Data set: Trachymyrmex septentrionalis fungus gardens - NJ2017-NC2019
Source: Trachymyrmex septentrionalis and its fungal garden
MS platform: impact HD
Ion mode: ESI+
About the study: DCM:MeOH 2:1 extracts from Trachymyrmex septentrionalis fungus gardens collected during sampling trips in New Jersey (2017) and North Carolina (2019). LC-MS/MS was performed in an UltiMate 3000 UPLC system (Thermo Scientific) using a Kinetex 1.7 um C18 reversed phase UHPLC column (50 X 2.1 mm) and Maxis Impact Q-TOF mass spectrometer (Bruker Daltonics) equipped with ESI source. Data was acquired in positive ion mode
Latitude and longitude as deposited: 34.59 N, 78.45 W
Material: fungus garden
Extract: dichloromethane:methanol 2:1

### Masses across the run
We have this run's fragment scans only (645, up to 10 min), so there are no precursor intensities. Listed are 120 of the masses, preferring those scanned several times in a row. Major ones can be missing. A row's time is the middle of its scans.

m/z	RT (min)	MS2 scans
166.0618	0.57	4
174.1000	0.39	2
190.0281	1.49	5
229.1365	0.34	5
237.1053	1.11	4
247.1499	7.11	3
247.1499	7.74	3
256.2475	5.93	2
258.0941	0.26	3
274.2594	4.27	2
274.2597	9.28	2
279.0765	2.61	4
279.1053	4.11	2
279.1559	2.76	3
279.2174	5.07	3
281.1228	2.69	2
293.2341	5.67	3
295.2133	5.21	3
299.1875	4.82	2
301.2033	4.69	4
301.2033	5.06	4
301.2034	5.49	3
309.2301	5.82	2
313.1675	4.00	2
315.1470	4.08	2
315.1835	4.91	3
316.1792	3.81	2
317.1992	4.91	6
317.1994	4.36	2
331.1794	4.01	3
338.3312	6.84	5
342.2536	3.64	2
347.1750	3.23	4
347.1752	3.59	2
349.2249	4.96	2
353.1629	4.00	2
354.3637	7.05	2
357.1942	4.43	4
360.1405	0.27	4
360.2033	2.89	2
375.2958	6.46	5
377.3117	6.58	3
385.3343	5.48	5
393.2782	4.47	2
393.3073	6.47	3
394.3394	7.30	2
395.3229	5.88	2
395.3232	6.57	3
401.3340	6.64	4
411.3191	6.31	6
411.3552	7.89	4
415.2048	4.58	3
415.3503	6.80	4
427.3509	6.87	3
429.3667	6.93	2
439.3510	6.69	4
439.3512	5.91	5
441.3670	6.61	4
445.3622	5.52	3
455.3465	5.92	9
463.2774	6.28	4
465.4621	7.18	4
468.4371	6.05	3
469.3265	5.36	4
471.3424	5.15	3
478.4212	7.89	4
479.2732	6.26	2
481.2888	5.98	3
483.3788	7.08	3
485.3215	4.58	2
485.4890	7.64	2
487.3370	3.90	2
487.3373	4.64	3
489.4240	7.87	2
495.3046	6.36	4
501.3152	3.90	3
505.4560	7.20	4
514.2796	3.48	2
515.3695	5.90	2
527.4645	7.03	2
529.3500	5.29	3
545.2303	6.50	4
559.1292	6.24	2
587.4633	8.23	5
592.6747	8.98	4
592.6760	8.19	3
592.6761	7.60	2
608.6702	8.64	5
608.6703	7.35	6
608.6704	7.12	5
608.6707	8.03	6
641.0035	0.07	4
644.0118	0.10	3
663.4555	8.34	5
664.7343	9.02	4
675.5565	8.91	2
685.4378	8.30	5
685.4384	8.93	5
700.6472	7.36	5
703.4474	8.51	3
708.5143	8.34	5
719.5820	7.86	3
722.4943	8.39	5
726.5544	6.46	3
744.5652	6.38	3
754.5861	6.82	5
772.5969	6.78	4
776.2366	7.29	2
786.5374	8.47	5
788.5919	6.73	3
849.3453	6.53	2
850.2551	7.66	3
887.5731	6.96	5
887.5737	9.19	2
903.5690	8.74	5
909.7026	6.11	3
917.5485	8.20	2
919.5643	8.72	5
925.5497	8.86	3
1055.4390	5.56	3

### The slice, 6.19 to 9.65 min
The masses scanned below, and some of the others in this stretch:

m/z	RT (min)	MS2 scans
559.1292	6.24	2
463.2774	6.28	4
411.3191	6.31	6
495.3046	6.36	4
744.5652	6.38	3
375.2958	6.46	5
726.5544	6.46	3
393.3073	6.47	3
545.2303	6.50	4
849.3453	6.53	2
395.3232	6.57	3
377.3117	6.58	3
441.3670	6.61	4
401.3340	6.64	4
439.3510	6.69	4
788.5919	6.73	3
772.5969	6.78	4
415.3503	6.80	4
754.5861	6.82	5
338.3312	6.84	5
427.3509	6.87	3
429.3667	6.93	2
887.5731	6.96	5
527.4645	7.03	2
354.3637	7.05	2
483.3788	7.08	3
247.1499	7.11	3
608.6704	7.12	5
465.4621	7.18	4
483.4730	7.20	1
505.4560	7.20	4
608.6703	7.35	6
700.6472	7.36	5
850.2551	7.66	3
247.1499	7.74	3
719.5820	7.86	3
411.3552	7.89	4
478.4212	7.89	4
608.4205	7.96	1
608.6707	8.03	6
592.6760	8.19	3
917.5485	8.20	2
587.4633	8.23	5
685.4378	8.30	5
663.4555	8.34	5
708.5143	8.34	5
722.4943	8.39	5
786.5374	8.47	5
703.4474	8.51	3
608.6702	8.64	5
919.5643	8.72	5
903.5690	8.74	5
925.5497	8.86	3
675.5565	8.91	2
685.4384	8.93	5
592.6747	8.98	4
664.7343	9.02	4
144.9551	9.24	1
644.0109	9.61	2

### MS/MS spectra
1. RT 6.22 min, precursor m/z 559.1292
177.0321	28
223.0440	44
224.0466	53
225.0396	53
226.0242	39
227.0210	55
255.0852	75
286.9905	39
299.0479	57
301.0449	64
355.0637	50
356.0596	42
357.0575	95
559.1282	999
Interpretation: No confident formula. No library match.

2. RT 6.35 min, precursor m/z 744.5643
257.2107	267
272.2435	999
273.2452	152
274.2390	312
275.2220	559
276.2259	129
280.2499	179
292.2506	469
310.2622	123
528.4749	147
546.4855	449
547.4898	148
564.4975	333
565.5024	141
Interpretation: Ion formula probably C41H78NO10+.

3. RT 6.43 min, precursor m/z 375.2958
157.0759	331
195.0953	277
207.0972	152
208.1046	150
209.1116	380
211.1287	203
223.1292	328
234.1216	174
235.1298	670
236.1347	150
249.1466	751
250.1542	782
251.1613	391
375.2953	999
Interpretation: Low-mass fragments fit 157.0759 C10H9N2+. No confident formula. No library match.

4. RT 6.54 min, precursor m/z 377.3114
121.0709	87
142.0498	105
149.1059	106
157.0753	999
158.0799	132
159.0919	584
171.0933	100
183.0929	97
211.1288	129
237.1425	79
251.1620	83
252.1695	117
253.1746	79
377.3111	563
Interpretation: Low-mass fragments fit 159.0919 C10H11N2+, 142.0498 C6H8NO3+. Often a marker: 159.0919 (tryptophan immonium); isomers are possible. No confident formula. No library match.

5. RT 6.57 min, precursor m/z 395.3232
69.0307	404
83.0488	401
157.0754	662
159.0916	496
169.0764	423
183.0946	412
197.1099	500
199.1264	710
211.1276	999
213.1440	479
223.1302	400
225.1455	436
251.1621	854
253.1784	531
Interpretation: Low-mass fragments fit 169.0764 C11H9N2+, 159.0916 C10H11N2+, 83.0488 C5H7O+. Often a marker: 159.0916 (tryptophan immonium); isomers are possible. No confident formula. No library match.

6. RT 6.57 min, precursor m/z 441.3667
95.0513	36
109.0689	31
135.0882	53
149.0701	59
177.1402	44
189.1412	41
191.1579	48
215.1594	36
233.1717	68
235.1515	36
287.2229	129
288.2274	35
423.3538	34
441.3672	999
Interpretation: No confident formula. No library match.

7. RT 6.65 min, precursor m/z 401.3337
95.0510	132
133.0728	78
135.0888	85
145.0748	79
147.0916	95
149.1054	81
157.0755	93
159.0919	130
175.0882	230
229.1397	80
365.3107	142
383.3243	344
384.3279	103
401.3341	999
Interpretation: Mass differences fit 2 H2O to 365.3107. Low-mass fragments fit 159.0919 C10H11N2+, 147.0916 C9H11N2+. Often a marker: 159.0919 (tryptophan immonium); isomers are possible. No confident formula. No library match.

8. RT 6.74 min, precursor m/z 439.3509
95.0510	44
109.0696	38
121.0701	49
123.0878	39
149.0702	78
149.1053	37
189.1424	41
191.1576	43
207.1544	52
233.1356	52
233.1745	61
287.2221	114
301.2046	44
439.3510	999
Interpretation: No confident formula. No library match.

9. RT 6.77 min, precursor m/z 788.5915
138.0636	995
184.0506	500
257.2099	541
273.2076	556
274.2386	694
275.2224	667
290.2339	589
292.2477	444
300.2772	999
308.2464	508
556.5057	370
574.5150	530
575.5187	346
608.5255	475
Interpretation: Mass differences fit C6H12O6 to 608.5255. No confident formula. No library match.

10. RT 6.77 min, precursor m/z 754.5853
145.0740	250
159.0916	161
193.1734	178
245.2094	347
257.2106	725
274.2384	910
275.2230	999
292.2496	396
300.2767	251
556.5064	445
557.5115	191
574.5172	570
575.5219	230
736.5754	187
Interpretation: Low-mass fragments fit 159.0916 C10H11N2+. Often a marker: 159.0916 (tryptophan immonium); isomers are possible. No confident formula. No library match.

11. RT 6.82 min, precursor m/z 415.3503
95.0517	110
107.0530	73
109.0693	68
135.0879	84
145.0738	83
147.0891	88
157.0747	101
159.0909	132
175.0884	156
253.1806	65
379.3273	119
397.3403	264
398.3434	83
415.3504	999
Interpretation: Mass differences fit 2 H2O to 379.3273. No confident formula. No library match.

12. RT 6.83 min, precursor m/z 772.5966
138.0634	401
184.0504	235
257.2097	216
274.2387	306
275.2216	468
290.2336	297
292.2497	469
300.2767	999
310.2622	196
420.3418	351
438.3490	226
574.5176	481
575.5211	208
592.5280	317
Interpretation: No confident formula. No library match.

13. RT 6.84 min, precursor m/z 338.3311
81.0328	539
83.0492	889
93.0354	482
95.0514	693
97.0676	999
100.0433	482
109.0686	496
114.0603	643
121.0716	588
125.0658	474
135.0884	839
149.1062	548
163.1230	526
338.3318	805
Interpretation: Low-mass fragments fit 83.0492 C5H7O+. No confident formula. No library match.

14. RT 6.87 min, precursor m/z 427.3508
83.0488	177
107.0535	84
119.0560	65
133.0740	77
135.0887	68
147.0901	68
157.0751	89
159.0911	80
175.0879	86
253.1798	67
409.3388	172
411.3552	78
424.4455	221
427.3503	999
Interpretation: Mass differences fit H2O to 409.3388. Low-mass fragments fit 83.0488 C5H7O+. No confident formula. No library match.

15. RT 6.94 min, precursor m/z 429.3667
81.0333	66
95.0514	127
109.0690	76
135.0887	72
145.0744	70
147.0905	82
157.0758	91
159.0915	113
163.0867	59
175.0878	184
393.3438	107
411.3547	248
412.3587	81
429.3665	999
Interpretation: Mass differences fit H2O to 411.3547, 2 H2O to 393.3438. Low-mass fragments fit 159.0915 C10H11N2+, 157.0758 C10H9N2+, 81.0333 C5H5O+. Often a marker: 159.0915 (tryptophan immonium); isomers are possible. No confident formula. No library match.

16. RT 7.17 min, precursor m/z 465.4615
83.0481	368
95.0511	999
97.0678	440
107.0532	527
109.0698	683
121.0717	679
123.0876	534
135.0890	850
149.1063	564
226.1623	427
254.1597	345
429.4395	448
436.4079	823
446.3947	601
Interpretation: Mass differences fit 2 H2O to 429.4395. No confident formula. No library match.

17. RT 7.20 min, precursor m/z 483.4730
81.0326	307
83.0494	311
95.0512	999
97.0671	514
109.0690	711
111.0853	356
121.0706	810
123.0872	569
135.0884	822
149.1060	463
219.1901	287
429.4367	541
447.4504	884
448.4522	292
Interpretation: Mass differences fit 2 H2O to 447.4504. Low-mass fragments fit 83.0494 C5H7O+. No confident formula. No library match.

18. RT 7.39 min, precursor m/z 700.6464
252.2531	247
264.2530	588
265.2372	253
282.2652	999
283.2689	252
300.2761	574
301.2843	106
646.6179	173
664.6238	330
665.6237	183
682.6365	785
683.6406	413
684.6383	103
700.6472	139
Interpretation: Ion formula probably C42H86NO6+. This scan alone may not settle the call. Some main peaks are unassigned, so the spectrum may be mixed.

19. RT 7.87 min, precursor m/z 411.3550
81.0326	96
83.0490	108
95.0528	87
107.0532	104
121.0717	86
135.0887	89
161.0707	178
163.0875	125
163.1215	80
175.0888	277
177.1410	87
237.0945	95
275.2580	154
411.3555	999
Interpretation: Low-mass fragments fit 83.0490 C5H7O+. No confident formula. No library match.

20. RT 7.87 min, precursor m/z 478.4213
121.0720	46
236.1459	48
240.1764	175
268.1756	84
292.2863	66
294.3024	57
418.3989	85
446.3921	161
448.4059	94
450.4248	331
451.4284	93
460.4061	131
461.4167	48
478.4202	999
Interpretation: Mass differences fit CO to 450.4248, C2H4O2 to 418.3989. No confident formula. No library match.

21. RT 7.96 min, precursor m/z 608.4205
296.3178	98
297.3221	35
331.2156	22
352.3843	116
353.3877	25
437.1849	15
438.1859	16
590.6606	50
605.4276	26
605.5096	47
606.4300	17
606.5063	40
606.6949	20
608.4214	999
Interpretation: Ion formula probably C36H60NNaO3P+. This ion alone may not settle the call.

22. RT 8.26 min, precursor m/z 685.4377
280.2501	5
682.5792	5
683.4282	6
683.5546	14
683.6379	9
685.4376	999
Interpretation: Composition C42H63NaO4P+; not identified further. This ion alone may not settle the call.

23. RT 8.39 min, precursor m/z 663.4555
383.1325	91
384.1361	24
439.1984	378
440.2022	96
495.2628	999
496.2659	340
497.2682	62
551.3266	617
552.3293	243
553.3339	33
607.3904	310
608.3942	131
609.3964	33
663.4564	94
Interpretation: Composition C42H64O4P+; not identified further. This scan alone may not settle the call.

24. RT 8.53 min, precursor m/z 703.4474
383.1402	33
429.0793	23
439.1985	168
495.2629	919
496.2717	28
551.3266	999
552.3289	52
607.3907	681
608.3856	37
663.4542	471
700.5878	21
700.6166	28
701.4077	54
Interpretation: Ion formula probably C42H65NaO5P+. (p = 0.87).
Peaks:
  495.2629 C28H41NaO4P+
  551.3266 C32H49NaO4P+
  607.3907 C38H56O4P+ (C4H9NaO lost)
  663.4542 C42H64O4P+ (HNaO lost)

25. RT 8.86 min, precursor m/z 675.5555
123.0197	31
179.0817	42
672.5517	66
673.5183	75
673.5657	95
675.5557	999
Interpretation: Likely inorganic or metal-containing ion. (p = 0.65)

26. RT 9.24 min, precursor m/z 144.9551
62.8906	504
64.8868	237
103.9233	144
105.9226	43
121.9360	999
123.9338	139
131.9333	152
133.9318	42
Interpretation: Likely inorganic or metal-containing ion. (p = 0.80)

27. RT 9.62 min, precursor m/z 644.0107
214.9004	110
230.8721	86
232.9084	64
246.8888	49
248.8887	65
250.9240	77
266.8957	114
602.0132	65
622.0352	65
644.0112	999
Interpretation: Likely inorganic or metal-containing ion. (p = 0.80)

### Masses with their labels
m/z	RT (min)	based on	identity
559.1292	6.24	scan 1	no label
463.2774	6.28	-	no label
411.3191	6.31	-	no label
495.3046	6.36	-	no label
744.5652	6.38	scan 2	tentatively C41H78NO10+
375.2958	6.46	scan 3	no label
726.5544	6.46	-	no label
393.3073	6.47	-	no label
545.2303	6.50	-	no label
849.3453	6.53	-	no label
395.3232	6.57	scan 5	no label
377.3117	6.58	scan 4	no label
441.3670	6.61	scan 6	no label
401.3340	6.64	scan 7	no label
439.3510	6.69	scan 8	no label
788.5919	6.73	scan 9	no label
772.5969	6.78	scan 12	no label
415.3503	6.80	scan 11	no label
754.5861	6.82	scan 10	no label
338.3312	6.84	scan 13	no label
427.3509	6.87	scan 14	no label
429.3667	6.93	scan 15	no label
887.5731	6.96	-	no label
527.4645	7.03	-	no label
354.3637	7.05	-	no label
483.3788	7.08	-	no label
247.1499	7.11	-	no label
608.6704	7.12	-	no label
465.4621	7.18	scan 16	no label
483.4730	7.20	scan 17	no label
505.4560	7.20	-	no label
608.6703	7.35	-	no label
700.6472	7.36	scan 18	tentatively C42H86NO6+ (the spectrum may be mixed)
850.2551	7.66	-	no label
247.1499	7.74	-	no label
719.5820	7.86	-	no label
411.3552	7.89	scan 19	no label
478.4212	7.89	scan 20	no label
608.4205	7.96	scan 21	tentatively C36H60NNaO3P+
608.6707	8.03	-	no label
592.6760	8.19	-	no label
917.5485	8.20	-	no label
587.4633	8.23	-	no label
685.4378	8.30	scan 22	probably C42H63NaO4P+
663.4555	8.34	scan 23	probably C42H64O4P+
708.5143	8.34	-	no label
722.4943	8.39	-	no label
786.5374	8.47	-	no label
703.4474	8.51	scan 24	tentatively C42H65NaO5P+
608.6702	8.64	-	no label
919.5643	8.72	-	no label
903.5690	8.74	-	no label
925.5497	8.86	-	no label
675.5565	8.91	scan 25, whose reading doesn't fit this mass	no label
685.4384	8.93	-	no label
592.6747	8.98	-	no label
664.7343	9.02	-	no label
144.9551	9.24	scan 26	probably an inorganic or metal-containing ion
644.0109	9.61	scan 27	probably an inorganic or metal-containing ion